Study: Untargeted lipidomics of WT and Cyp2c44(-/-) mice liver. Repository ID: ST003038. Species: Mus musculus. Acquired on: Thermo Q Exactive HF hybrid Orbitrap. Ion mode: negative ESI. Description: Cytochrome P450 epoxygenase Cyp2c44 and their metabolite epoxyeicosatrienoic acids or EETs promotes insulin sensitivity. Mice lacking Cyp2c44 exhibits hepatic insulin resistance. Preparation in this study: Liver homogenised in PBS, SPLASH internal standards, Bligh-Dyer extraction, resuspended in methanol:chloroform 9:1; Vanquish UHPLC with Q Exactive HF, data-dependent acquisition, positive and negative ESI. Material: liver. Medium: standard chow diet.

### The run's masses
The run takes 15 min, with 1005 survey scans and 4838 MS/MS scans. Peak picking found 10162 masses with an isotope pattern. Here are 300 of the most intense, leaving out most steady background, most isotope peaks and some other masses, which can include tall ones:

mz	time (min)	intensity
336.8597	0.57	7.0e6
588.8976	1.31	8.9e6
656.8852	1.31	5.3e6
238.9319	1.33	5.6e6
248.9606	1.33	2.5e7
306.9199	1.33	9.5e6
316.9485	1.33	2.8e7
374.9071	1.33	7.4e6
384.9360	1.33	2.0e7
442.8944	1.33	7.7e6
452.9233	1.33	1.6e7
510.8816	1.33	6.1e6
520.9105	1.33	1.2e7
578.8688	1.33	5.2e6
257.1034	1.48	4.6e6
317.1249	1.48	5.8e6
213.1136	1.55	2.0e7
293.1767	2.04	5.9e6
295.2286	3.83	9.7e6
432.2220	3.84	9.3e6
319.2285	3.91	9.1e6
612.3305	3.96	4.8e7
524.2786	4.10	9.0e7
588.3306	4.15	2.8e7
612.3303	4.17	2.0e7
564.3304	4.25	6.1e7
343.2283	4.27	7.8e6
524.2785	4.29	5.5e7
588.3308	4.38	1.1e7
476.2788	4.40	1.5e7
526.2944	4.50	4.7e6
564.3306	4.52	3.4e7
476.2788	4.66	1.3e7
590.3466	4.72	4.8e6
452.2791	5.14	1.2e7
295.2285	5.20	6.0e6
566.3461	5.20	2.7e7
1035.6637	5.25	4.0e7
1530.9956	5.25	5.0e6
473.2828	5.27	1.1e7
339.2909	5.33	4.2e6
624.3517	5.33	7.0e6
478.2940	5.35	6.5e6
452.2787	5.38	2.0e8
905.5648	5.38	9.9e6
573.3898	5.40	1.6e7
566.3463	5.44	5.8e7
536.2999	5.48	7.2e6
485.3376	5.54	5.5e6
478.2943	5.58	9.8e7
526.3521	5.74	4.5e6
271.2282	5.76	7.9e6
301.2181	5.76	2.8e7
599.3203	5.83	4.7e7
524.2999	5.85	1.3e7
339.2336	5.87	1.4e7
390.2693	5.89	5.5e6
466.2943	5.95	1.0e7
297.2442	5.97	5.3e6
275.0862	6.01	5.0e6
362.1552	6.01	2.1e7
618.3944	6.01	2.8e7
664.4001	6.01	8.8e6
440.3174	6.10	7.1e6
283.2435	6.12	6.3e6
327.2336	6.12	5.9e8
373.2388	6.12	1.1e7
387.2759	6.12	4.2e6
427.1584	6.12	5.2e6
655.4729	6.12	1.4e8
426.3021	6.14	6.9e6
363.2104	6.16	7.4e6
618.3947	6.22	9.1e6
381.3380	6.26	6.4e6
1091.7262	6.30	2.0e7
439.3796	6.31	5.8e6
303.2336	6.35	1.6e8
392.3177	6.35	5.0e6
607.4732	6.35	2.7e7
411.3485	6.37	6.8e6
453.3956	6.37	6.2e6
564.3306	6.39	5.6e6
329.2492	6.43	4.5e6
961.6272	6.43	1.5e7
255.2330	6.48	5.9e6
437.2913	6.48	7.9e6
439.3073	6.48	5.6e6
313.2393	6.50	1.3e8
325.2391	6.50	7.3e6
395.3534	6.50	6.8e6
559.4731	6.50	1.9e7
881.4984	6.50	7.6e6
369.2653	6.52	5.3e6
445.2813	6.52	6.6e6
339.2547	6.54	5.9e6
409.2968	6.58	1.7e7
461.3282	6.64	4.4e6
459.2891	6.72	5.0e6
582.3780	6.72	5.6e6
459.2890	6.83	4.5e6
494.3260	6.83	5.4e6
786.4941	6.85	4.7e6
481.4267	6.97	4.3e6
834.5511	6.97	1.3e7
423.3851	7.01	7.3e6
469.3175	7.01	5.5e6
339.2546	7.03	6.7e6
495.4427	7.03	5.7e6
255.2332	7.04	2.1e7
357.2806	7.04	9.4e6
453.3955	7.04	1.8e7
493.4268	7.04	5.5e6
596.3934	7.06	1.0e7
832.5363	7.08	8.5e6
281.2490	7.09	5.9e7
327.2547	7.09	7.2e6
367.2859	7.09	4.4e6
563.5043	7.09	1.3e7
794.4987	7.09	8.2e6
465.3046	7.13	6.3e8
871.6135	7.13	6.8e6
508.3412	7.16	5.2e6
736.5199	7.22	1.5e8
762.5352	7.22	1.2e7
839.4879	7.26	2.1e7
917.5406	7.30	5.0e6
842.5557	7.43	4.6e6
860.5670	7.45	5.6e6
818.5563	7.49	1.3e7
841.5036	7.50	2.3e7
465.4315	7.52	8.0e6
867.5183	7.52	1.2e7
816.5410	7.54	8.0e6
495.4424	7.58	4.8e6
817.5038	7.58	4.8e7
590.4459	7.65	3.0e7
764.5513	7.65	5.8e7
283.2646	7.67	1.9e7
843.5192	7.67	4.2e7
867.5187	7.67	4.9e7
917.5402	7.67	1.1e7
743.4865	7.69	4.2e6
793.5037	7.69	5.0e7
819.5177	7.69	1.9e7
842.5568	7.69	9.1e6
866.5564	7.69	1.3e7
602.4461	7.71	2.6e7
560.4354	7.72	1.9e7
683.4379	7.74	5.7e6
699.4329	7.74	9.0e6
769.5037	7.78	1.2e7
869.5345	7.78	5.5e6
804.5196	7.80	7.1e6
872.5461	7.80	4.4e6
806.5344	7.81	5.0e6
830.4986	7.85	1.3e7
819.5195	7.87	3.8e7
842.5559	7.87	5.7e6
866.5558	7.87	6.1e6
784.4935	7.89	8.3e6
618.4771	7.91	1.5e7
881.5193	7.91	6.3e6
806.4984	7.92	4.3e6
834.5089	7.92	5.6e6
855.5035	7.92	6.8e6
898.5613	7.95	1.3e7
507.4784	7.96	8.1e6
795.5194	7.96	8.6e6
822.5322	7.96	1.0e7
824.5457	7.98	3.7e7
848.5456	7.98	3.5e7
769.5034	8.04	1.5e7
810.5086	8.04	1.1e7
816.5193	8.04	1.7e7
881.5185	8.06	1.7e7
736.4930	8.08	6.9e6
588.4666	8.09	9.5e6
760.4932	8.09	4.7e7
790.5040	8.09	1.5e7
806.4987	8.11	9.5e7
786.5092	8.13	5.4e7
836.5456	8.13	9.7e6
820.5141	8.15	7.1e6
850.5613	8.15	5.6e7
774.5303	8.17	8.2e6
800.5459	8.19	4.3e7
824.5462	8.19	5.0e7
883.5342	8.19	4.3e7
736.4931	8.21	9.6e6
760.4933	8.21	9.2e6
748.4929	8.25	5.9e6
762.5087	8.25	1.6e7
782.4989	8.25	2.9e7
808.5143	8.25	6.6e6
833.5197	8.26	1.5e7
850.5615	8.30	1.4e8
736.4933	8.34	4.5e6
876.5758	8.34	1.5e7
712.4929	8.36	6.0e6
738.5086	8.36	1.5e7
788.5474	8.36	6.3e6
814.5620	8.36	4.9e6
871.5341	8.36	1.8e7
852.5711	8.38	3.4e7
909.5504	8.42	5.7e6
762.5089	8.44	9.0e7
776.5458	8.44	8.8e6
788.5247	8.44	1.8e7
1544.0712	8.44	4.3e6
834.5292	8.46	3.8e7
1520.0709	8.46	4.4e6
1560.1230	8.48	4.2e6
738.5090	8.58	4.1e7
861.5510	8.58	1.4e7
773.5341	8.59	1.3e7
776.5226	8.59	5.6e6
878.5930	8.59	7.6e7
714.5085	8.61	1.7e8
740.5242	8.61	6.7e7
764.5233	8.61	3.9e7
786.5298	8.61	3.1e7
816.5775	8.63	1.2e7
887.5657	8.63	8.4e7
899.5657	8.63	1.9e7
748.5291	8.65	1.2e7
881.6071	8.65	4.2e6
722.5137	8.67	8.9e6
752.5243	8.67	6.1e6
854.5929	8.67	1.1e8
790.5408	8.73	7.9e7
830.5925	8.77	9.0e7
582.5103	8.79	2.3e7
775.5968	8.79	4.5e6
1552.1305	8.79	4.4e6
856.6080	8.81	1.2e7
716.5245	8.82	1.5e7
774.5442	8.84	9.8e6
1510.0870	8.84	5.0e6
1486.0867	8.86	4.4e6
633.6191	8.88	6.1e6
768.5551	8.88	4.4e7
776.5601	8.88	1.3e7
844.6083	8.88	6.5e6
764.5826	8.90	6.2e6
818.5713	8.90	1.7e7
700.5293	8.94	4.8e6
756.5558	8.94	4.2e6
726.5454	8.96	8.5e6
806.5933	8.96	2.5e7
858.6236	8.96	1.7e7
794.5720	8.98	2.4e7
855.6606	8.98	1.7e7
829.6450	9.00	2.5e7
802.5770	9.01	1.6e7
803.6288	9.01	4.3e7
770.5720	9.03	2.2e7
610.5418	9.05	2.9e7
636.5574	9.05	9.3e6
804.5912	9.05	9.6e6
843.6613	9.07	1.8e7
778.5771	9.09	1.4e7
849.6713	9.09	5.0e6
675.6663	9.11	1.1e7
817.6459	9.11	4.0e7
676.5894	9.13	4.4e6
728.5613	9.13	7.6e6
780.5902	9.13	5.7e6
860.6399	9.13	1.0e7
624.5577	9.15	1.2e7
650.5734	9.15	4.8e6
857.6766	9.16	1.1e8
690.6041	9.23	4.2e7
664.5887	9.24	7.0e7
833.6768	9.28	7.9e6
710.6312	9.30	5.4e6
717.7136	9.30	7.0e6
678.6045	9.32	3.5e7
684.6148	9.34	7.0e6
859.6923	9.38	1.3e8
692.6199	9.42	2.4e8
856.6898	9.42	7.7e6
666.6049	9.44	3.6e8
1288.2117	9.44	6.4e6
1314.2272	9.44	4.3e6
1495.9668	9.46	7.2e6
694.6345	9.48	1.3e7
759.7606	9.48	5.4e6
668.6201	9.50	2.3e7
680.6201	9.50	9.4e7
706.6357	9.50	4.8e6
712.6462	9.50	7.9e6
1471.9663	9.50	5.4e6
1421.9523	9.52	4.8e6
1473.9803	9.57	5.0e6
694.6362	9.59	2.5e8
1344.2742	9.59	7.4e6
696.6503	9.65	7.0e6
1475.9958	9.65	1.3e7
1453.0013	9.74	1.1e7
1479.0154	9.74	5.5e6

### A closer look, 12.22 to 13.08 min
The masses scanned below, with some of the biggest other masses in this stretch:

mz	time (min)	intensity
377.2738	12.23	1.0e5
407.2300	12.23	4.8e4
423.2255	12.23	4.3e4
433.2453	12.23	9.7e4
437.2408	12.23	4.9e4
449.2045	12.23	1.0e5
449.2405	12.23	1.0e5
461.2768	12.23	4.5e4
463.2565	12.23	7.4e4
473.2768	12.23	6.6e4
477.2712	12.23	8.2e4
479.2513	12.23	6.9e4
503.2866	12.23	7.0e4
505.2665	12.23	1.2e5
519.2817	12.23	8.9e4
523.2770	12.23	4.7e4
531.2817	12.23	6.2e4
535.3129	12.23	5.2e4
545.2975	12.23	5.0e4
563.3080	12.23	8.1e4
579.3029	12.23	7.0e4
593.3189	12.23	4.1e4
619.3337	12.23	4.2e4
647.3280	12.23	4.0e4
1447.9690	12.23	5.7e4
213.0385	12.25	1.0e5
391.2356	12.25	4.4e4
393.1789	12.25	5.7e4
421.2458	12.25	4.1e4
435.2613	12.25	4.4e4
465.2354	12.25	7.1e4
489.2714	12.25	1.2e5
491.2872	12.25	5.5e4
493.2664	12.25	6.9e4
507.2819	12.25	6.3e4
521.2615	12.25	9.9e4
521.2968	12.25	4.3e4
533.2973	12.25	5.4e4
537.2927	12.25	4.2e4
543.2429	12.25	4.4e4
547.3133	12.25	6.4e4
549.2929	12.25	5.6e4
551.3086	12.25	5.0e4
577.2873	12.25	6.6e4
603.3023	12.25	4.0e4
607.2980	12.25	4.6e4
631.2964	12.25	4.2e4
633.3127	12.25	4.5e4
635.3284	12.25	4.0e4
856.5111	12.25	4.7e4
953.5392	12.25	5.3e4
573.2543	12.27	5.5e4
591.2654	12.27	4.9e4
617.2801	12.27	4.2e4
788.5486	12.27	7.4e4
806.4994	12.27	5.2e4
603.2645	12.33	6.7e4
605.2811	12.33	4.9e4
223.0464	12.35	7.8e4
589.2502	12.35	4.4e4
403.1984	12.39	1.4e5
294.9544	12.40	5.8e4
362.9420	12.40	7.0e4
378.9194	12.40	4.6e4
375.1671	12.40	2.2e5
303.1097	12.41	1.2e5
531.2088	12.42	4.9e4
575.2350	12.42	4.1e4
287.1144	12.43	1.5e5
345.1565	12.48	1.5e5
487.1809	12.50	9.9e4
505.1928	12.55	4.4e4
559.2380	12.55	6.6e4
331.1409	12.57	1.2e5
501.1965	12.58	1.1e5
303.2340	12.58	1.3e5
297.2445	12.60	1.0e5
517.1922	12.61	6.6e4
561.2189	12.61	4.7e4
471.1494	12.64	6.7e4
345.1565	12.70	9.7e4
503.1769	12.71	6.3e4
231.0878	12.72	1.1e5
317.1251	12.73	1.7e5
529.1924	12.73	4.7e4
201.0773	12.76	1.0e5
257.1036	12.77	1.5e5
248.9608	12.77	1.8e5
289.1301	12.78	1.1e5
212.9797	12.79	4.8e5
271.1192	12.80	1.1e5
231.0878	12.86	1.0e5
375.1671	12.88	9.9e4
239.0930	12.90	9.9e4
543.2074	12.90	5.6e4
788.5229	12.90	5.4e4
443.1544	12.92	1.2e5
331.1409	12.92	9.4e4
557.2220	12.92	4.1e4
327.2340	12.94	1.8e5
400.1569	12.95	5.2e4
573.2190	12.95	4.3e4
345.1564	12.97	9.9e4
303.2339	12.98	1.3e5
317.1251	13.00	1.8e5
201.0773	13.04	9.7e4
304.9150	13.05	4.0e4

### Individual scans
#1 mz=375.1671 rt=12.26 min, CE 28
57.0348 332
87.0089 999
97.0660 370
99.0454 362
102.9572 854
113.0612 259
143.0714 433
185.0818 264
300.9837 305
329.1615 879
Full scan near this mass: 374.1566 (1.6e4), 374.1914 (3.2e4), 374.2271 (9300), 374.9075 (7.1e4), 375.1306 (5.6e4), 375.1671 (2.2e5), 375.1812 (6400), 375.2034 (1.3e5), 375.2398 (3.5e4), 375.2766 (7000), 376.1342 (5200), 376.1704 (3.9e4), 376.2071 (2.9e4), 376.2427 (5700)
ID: Tentative composition C17H27O9-. Another ion of the same compound would help confirm this. The spectrum may be mixed.
Peaks:
  57.0348 C3H5O-
  87.0089 C3H3O3-
  97.0660 C6H9O-
  99.0454 C5H7O2-
  113.0612 C6H9O2-
  143.0714 C7H11O3-
  185.0818 C9H13O4-
  329.1615 C16H25O7- loss of CH2O2

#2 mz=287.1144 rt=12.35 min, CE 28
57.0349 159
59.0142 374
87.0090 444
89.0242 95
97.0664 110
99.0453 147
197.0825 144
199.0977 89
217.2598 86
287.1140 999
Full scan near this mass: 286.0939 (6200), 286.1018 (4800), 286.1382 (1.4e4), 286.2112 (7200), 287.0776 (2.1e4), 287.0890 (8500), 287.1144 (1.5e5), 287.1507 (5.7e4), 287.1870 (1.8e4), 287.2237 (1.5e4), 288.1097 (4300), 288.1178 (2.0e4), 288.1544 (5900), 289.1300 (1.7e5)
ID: Tentative composition C13H19O7-.
Peaks:
  57.0349 C3H5O-
  59.0142 C2H3O2-
  87.0090 C3H3O3-
  89.0242 C3H5O3-
  97.0664 C6H9O-
  99.0453 C5H7O2-
  197.0825 C10H13O4- loss of C3H6O3
  199.0977 C10H15O4- loss of C3H4O3
  287.1140 precursor

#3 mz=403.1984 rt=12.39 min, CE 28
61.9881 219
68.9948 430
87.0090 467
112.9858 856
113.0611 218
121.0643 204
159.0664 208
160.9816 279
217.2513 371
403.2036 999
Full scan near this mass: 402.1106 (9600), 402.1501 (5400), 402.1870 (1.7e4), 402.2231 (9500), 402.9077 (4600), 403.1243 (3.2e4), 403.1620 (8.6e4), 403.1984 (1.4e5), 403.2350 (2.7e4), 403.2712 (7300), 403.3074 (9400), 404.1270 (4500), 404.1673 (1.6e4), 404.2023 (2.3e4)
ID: Fragments with one fitting formula: 113.0611 C6H9O2-, 87.0090 C3H3O3-. The spectrum may be mixed.

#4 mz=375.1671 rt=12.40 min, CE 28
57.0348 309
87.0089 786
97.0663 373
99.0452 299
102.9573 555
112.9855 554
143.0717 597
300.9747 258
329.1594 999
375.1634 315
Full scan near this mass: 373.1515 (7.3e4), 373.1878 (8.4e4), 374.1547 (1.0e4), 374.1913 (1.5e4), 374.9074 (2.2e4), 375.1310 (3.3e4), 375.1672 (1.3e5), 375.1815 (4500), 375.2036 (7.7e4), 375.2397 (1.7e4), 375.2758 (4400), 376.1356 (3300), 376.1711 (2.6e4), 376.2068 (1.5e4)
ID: Tentative composition C17H27O9-. This scan alone may not settle the call. The spectrum may be mixed.
Peaks:
  57.0348 C3H5O-
  87.0089 C3H3O3-
  97.0663 C6H9O-
  99.0452 C5H7O2-
  143.0717 C7H11O3-
  375.1634 precursor

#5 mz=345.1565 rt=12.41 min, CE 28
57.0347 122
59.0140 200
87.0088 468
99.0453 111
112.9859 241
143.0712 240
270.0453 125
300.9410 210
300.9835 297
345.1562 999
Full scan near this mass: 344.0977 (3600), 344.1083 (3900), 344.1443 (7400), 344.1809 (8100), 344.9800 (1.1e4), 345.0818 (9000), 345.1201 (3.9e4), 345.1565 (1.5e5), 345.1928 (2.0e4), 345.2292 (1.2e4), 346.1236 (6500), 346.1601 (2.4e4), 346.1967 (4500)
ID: Tentative composition C16H25O8-. This scan alone may not settle the call.

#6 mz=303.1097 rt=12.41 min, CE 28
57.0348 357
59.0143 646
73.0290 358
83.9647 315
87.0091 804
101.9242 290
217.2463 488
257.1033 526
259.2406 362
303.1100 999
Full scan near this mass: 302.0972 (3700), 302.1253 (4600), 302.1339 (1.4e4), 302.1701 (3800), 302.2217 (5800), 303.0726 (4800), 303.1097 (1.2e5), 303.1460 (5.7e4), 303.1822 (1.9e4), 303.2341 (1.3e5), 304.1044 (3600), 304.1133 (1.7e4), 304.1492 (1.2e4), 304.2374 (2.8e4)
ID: Tentative composition C13H19O8-. Another ion of the same compound would help confirm this. The spectrum may be mixed.
Peaks:
  57.0348 C3H5O-
  59.0143 C2H3O2-
  73.0290 C3H5O2-
  87.0091 C3H3O3-
  257.1033 C12H17O6- loss of CH2O2
  303.1100 precursor

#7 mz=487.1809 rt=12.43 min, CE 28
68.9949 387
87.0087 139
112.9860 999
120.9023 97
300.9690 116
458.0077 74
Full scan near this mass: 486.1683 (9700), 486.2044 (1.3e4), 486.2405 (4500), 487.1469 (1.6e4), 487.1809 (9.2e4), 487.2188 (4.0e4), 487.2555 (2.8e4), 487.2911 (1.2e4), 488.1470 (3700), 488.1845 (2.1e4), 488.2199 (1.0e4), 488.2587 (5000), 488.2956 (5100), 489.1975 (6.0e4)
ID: Tentative composition C20H32NaO12-. Another ion of the same compound would help confirm this. The spectrum may be mixed.
Peaks:
  87.0087 C3H3O3-
  112.9860 C2H2NaO4-

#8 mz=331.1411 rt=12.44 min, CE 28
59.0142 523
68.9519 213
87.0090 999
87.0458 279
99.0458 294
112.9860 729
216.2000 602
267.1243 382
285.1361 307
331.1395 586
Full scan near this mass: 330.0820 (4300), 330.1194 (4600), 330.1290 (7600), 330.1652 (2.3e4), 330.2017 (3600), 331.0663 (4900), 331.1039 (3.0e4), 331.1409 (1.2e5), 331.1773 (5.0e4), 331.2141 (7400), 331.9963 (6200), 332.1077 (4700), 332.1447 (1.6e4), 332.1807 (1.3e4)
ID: Losses from the precursor: CH2O2 to 285.1361, CH2O2 + H2O to 267.1243. Fragments with one fitting formula: 99.0458 C5H7O2-, 87.0458 C4H7O2-, 87.0090 C3H3O3-, 59.0142 C2H3O2-.

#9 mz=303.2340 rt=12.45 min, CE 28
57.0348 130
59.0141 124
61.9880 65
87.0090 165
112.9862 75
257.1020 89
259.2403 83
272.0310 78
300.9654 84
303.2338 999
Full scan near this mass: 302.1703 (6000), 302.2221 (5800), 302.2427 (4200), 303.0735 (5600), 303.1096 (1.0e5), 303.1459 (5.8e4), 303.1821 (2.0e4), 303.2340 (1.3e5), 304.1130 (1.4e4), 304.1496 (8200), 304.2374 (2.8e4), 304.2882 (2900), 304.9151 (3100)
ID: Ion formula C20H31O2-; adduct and structure open. This scan alone may not settle the call. The spectrum may be mixed.

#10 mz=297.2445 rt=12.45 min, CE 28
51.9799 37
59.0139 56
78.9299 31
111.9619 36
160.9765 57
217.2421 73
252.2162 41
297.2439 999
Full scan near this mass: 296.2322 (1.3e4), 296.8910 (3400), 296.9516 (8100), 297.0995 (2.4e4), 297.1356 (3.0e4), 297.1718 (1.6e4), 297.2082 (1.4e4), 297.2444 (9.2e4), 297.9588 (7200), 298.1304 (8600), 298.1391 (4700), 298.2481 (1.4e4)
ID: Tentative composition C18H33O3-. This scan alone may not settle the call. The spectrum may be mixed.

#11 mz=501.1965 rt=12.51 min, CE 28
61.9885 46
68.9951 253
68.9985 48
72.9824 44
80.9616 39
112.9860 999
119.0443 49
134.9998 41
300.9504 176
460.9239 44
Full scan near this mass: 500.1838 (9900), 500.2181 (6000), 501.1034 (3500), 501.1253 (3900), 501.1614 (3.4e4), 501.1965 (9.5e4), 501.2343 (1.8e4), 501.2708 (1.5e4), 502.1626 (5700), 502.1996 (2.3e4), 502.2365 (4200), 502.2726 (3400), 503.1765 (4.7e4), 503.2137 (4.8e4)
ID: Tentative composition C21H32F3O10-. Another ion of the same compound would help confirm this.
Peaks:
  68.9951 CF3-
  112.9860 C2F3O2-

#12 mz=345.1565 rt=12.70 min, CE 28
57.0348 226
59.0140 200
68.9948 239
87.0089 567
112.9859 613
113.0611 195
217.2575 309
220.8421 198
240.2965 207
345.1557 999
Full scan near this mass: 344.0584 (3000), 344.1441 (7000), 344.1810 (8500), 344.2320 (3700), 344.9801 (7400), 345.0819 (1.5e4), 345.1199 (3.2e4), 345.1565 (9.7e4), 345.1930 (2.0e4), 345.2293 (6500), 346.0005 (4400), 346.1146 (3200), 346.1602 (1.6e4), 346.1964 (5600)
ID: Tentative composition C16H25O8-. The call may need more than this one scan. Some main peaks are unassigned, so the spectrum may be mixed.

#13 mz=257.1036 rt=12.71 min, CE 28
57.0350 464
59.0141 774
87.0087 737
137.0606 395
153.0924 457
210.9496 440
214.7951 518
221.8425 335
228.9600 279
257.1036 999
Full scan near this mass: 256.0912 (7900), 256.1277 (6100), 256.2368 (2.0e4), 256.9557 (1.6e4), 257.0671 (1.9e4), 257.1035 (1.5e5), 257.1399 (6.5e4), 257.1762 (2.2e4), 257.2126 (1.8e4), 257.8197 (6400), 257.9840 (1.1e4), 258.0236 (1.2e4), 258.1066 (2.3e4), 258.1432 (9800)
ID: Tentative composition C12H17O6-.
Peaks:
  57.0350 C3H5O-
  59.0141 C2H3O2-
  87.0087 C3H3O3-
  137.0606 C8H9O2-
  153.0924 C9H13O2-
  257.1036 precursor

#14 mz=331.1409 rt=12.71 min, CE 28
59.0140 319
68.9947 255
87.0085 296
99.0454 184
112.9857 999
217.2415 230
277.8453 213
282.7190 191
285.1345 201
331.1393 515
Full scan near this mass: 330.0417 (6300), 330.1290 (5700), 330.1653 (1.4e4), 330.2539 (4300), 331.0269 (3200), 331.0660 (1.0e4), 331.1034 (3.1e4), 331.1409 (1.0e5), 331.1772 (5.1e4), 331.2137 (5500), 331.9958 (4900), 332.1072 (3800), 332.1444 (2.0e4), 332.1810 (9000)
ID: Losses from the precursor: CH2O2 to 285.1345. Fragments with one fitting formula: 99.0454 C5H7O2-, 87.0085 C3H3O3-, 59.0140 C2H3O2-.

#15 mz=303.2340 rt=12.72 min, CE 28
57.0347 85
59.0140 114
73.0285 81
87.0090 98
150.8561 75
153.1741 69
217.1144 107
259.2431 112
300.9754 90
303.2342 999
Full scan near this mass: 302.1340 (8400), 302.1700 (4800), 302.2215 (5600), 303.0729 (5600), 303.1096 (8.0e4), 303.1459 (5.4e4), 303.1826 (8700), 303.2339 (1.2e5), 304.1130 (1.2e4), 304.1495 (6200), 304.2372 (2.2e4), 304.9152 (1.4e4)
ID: Tentative composition C20H31O2-. This scan alone may not settle the call. The spectrum may be mixed.

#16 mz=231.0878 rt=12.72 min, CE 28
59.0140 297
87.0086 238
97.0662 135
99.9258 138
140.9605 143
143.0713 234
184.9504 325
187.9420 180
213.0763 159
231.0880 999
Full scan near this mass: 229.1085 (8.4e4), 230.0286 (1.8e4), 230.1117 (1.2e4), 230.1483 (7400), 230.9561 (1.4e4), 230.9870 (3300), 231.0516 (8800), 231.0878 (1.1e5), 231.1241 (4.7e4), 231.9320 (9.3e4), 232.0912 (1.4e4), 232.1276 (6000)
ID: Ion formula C10H15O6-; adduct and structure open. This scan alone may not settle the call.
Peaks:
  59.0140 C2H3O2-
  87.0086 C3H3O3-
  97.0662 C6H9O-
  143.0713 C7H11O3- loss of C3H4O3
  213.0763 C10H13O5- loss of H2O
  231.0880 precursor

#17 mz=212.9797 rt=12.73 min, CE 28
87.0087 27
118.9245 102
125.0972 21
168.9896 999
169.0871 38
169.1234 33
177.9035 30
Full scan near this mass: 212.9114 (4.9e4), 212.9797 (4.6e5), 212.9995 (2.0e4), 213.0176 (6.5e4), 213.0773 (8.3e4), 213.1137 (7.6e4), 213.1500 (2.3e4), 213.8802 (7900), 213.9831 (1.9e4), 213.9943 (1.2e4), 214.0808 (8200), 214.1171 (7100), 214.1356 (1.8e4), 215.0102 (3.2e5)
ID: Tentatively PFBA, O=C(O)C(F)(F)C(F)(F)C(F)(F)F (C4HF7O2, [M-H]-). Class: Alkyl halides.
Chance of each structure for C4HF7O2 [M-H]-:
  PFBA, O=C(O)C(F)(F)C(F)(F)C(F)(F)F 57%
  something else 43%
Peaks:
  168.9896 C3F7- loss of CO2

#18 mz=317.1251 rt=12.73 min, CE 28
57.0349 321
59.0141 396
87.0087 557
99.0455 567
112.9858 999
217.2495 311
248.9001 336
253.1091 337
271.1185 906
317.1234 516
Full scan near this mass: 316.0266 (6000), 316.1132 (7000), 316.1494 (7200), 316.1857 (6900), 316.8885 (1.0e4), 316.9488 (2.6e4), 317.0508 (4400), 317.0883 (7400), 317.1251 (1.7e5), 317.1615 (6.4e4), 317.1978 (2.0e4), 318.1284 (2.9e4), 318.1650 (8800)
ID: Ion formula C14H21O8-; adduct and structure open. Another ion of the same compound would help confirm this.
Peaks:
  57.0349 C3H5O-
  59.0141 C2H3O2-
  87.0087 C3H3O3-
  99.0455 C5H7O2-
  253.1091 C13H17O5- loss of CH2O2 + H2O
  271.1185 C13H19O6- loss of CH2O2
  317.1234 precursor

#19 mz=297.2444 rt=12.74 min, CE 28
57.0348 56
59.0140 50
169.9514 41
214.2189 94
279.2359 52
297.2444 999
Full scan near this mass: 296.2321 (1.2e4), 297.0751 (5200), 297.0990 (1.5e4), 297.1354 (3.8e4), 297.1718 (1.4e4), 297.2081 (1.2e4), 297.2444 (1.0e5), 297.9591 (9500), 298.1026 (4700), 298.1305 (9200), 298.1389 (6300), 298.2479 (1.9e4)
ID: Tentative composition C18H33O3-.

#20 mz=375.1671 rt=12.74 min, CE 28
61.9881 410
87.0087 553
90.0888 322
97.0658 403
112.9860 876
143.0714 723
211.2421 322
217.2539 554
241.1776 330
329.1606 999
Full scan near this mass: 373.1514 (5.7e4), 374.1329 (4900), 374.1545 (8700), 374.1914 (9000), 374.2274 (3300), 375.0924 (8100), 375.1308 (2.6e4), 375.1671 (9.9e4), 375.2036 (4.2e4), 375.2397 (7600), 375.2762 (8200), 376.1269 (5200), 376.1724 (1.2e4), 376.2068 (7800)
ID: Tentative composition C17H27O9-. This scan alone may not settle the call. Some main peaks are unassigned, so the spectrum may be mixed.

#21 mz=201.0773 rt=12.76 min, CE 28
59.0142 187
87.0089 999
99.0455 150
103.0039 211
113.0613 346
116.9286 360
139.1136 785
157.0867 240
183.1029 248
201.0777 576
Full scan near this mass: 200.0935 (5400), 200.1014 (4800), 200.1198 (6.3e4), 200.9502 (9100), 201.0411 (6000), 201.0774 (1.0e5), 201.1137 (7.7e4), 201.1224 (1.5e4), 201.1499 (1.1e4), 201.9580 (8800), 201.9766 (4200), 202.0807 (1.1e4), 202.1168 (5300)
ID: Tentative composition C9H13O5-. This scan alone may not settle the call. The spectrum may be mixed.
Peaks:
  59.0142 C2H3O2-
  87.0089 C3H3O3-
  99.0455 C5H7O2-
  103.0039 C3H3O4- loss of C6H10O
  113.0613 C6H9O2- loss of C3H4O3
  157.0867 C8H13O3- loss of CO2
  201.0777 precursor

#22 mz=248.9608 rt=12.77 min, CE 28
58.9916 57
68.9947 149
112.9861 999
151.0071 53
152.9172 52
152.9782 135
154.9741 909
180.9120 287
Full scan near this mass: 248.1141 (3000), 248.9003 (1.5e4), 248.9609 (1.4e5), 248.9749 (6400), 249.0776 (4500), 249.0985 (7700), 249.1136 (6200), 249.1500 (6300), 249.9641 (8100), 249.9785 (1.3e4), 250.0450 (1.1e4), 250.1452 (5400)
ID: Reads as inorganic or metal-containing ion.

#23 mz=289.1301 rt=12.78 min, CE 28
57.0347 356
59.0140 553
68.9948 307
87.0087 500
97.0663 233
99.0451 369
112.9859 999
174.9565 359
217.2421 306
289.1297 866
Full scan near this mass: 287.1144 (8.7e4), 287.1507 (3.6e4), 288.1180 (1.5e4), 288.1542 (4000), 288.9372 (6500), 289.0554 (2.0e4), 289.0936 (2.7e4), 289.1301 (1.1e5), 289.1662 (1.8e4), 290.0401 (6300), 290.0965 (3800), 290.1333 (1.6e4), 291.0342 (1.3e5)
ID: Tentative composition C13H21O7-. Another ion of the same compound would help confirm this.

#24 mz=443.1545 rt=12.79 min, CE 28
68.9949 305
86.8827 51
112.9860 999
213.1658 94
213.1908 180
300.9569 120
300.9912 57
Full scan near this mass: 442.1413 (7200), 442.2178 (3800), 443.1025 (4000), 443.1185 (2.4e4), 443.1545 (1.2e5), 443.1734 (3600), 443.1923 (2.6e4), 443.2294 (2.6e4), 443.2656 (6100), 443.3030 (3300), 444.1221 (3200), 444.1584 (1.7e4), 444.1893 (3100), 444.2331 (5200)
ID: Tentative composition C18H28NaO11-. Another ion of the same compound would help confirm this.
Peaks:
  68.9949 CH2NaO2-
  112.9860 C2H2NaO4-
  213.1658 C16H21-

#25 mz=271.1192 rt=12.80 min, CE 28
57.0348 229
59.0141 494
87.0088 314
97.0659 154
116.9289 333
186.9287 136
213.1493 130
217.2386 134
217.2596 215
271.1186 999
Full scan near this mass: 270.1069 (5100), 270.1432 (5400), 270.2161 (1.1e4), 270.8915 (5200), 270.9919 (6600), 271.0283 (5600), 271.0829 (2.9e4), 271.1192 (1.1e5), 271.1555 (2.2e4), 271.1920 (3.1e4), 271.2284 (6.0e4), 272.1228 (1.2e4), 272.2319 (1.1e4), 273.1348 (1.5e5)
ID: Tentative composition C13H19O6-. The spectrum may be mixed.

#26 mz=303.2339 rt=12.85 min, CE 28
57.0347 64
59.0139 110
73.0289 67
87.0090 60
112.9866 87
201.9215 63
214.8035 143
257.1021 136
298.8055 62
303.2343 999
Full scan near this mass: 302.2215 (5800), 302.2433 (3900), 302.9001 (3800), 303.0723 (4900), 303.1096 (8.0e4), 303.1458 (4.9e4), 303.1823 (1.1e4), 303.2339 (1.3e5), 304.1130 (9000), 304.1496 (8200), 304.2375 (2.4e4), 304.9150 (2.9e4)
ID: Ion formula C20H31O2-; adduct and structure open. This scan alone may not settle the call. The spectrum may be mixed.

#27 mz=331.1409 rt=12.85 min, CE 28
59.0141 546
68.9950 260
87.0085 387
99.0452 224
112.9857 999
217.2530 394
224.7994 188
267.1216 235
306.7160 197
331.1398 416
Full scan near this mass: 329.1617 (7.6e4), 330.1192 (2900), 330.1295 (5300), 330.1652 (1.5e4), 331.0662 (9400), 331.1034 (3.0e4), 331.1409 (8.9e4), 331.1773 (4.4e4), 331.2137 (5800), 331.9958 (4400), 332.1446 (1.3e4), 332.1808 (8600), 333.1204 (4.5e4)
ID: Tentative composition C15H23O8-. This scan alone may not settle the call. The spectrum may be mixed.

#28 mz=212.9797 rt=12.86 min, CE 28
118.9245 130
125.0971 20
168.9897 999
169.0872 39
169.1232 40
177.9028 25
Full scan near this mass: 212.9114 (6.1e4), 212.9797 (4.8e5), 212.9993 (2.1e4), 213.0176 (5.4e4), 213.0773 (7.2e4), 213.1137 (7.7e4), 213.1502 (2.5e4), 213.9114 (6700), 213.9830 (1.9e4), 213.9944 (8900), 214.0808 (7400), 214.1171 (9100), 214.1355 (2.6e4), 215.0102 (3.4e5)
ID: Tentatively PFBA, O=C(O)C(F)(F)C(F)(F)C(F)(F)F (C4HF7O2, [M-H]-). Class: Alkyl halides.
Chance of each structure for C4HF7O2 [M-H]-:
  PFBA, O=C(O)C(F)(F)C(F)(F)C(F)(F)F 57%
  something else 43%
Peaks:
  168.9897 C3F7- loss of CO2

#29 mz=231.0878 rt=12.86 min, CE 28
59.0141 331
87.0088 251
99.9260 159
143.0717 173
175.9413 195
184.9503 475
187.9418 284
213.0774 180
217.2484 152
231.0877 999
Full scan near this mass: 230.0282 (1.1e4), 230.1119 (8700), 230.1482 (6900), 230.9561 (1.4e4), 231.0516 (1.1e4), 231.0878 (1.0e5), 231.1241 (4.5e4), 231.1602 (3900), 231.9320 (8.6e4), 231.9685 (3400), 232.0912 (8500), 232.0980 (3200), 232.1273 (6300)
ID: Ion formula C10H15O6-; adduct and structure open. This scan alone may not settle the call.

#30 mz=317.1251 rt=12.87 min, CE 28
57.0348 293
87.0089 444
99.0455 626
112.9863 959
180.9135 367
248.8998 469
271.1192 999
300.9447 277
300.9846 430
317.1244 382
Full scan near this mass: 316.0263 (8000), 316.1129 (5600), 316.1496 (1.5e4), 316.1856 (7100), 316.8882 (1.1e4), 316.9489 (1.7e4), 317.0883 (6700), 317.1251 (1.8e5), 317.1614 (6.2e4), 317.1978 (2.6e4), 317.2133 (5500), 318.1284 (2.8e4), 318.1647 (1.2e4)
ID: Tentative composition C14H21O8-. The call may need more than this one scan.

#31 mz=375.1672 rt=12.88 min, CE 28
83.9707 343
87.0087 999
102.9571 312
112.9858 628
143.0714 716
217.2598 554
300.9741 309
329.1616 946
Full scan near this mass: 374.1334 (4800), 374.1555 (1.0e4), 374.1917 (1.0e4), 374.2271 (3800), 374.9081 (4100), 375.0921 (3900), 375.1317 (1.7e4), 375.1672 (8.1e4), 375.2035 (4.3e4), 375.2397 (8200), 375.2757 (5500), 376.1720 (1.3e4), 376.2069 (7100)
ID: Tentative composition C17H27O9-. This scan alone may not settle the call. The spectrum may be mixed.
Peaks:
  87.0087 C3H3O3-
  143.0714 C7H11O3-
  329.1616 C16H25O7- loss of CH2O2

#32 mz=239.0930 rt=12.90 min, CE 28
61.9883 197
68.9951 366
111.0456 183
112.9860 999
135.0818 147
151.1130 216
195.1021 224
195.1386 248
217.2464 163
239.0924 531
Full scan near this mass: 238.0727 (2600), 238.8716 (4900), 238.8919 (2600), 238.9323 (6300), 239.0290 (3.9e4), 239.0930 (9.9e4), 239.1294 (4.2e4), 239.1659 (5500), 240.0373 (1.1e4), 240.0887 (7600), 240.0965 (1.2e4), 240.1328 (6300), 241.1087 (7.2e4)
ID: Ion formula C12H15O5-; adduct and structure open. Another ion of the same compound would help confirm this. Some main peaks are unassigned, so the spectrum may be mixed. The spectrum may be mixed.

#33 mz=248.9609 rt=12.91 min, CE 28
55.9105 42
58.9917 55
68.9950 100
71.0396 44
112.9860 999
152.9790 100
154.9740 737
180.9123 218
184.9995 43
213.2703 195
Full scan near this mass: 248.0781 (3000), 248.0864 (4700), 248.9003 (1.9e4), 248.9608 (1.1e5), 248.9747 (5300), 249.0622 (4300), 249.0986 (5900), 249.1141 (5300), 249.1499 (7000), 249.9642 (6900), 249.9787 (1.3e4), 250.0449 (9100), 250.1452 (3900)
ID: Reads as inorganic or metal-containing ion.

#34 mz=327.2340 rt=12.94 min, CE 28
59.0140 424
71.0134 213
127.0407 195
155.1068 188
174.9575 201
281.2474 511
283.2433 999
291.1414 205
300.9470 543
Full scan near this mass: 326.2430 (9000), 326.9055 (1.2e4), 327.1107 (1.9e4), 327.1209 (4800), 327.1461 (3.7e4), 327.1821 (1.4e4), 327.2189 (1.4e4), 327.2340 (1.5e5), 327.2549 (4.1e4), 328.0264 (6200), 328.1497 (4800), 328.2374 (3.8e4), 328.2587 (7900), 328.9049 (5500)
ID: Losses from the precursor: CO2 to 283.2433. Fragments with one fitting formula: 127.0407 C6H7O3-, 71.0134 C3H3O2-, 59.0140 C2H3O2-. The spectrum may be mixed.

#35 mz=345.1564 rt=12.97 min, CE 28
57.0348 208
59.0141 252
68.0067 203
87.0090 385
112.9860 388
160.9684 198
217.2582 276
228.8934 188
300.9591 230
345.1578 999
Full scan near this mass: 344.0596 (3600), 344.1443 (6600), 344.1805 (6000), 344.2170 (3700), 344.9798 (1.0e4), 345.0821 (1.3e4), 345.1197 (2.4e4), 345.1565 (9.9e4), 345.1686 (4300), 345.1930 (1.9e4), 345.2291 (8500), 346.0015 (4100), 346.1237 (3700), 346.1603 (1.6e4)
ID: Tentative composition C16H25O8-. This scan alone may not settle the call.

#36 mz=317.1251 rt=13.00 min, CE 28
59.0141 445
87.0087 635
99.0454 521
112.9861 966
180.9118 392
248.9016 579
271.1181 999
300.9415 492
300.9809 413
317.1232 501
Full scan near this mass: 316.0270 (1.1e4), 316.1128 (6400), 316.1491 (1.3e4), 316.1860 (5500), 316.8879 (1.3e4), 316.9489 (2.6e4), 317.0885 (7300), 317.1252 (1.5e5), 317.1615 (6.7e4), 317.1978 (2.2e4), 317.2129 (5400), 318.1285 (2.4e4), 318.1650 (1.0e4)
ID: Tentative composition C14H21O8-. Another ion of the same compound would help confirm this. The spectrum may be mixed.

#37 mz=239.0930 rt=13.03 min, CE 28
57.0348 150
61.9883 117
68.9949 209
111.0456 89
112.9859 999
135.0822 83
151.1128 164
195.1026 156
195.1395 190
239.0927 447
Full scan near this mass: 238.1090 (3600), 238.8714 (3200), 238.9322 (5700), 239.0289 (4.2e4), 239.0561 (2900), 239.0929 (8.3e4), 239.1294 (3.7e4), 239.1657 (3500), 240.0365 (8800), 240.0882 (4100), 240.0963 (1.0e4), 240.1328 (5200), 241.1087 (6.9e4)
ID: Ion formula C12H15O5-; adduct and structure open. Another ion of the same compound would help confirm this. Some main peaks are unassigned, so the spectrum may be mixed. The spectrum may be mixed.

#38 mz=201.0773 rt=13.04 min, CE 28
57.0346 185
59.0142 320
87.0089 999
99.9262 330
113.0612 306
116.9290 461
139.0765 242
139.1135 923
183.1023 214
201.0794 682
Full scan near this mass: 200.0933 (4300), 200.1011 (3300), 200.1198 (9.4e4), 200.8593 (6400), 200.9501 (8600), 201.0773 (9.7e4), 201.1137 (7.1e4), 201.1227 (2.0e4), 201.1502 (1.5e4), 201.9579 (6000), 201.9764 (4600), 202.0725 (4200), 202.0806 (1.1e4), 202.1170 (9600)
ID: Tentative composition C9H13O5-. The call may need more than this one scan. The spectrum may be mixed.
Peaks:
  57.0346 C3H5O-
  59.0142 C2H3O2-
  87.0089 C3H3O3-
  113.0612 C6H9O2- loss of C3H4O3
  139.0765 C8H11O2- loss of CH2O3
  201.0794 precursor

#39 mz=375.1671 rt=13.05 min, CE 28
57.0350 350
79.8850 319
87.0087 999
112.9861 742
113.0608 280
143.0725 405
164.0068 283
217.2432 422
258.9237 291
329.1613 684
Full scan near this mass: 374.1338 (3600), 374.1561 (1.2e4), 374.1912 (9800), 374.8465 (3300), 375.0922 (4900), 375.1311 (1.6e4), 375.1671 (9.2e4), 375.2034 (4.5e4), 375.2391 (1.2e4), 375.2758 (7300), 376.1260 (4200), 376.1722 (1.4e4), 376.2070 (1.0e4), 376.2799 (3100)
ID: Ion formula C17H27O9-; adduct and structure open. This scan alone may not settle the call. The spectrum may be mixed.
Peaks:
  57.0350 C3H5O-
  87.0087 C3H3O3-
  113.0608 C6H9O2-
  143.0725 C7H11O3-
  329.1613 C16H25O7- loss of CH2O2

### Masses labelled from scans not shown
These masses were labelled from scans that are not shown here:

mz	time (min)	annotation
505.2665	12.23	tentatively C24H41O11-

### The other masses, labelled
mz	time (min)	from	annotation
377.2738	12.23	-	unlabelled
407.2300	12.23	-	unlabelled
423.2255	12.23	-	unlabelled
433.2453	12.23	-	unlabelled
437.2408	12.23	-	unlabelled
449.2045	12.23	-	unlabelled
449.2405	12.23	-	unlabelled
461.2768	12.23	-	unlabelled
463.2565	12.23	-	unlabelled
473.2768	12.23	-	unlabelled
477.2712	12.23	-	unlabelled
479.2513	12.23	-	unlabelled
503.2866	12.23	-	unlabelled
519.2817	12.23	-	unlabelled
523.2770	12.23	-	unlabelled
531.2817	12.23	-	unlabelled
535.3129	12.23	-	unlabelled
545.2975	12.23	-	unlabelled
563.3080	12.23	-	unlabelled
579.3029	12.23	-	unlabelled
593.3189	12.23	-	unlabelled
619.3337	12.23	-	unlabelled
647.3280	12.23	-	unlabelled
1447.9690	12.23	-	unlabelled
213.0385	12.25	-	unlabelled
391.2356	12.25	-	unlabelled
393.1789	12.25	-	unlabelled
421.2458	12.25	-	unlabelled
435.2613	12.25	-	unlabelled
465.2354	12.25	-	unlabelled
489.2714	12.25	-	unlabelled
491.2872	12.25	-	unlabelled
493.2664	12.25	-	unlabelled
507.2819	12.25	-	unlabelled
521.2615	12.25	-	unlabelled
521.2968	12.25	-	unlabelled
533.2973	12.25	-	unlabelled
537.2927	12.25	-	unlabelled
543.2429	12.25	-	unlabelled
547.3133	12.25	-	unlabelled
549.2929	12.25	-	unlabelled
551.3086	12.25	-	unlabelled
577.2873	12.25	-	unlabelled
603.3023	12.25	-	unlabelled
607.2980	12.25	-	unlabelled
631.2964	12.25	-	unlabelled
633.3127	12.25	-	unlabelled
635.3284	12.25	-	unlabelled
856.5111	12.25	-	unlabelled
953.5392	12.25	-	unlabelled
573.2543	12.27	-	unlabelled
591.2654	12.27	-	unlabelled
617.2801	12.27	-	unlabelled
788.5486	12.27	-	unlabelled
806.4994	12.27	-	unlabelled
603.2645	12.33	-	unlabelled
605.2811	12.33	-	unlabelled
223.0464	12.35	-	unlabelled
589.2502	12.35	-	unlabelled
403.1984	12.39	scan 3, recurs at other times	unlabelled (perhaps background, or a peak's tail)
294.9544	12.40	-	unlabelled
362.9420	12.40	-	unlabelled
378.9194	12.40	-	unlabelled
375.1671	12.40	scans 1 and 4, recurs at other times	tentatively C17H27O9- (the spectrum may be mixed) (perhaps background, or a peak's tail)
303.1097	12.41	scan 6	tentatively C13H19O8- (the spectrum may be mixed)
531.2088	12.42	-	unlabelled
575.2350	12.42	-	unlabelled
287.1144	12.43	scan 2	tentatively C13H19O7-
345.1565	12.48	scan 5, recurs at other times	tentatively C16H25O8- (perhaps background, or a peak's tail)
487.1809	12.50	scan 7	tentatively C20H32NaO12- (the spectrum may be mixed)
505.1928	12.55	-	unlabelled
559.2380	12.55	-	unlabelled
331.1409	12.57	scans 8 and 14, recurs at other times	unlabelled (perhaps background, or a peak's tail)
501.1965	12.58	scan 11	tentatively C21H32F3O10-
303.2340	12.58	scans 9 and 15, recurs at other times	probably C20H31O2- (the spectrum may be mixed) (perhaps background, or a peak's tail)
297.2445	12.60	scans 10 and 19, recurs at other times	tentatively C18H33O3- (the spectrum may be mixed) (perhaps background, or a peak's tail)
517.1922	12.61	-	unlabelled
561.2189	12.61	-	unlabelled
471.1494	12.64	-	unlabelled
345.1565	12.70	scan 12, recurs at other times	tentatively C16H25O8- (the spectrum may be mixed) (perhaps background, or a peak's tail)
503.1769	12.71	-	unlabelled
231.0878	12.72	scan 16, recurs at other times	probably C10H15O6- (perhaps background, or a peak's tail)
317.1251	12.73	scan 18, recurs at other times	probably C14H21O8- (perhaps background, or a peak's tail)
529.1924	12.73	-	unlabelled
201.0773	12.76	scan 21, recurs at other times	tentatively C9H13O5- (the spectrum may be mixed) (perhaps background, or a peak's tail)
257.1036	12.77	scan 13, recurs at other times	tentatively C12H17O6- (perhaps background, or a peak's tail)
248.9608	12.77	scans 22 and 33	probably an inorganic or metal-containing ion
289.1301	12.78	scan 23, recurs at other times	tentatively C13H21O7- (perhaps background, or a peak's tail)
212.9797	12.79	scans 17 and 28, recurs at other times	tentatively PFBA, C4HF7O2 [M-H]-, usually a lab contaminant (perhaps background, or a peak's tail)
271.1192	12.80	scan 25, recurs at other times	tentatively C13H19O6- (the spectrum may be mixed) (perhaps background, or a peak's tail)
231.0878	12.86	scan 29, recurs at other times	probably C10H15O6- (perhaps background, or a peak's tail)
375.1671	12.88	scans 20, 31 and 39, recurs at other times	tentatively C17H27O9- (the spectrum may be mixed) (perhaps background, or a peak's tail)
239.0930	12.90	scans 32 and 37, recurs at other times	probably C12H15O5- (the spectrum may be mixed) (perhaps background, or a peak's tail)
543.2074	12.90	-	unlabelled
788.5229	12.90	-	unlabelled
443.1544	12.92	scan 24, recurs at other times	tentatively C18H28NaO11- (perhaps background, or a peak's tail)
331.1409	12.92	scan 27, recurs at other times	tentatively C15H23O8- (the spectrum may be mixed) (perhaps background, or a peak's tail)
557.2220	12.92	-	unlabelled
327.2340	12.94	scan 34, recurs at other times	unlabelled (perhaps background, or a peak's tail)
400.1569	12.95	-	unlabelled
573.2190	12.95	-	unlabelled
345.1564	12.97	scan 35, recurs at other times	tentatively C16H25O8- (perhaps background, or a peak's tail)
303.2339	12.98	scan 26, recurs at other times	probably C20H31O2- (the spectrum may be mixed) (perhaps background, or a peak's tail)
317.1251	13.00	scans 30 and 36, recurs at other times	tentatively C14H21O8- (perhaps background, or a peak's tail)
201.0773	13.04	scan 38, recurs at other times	tentatively C9H13O5- (the spectrum may be mixed) (perhaps background, or a peak's tail)
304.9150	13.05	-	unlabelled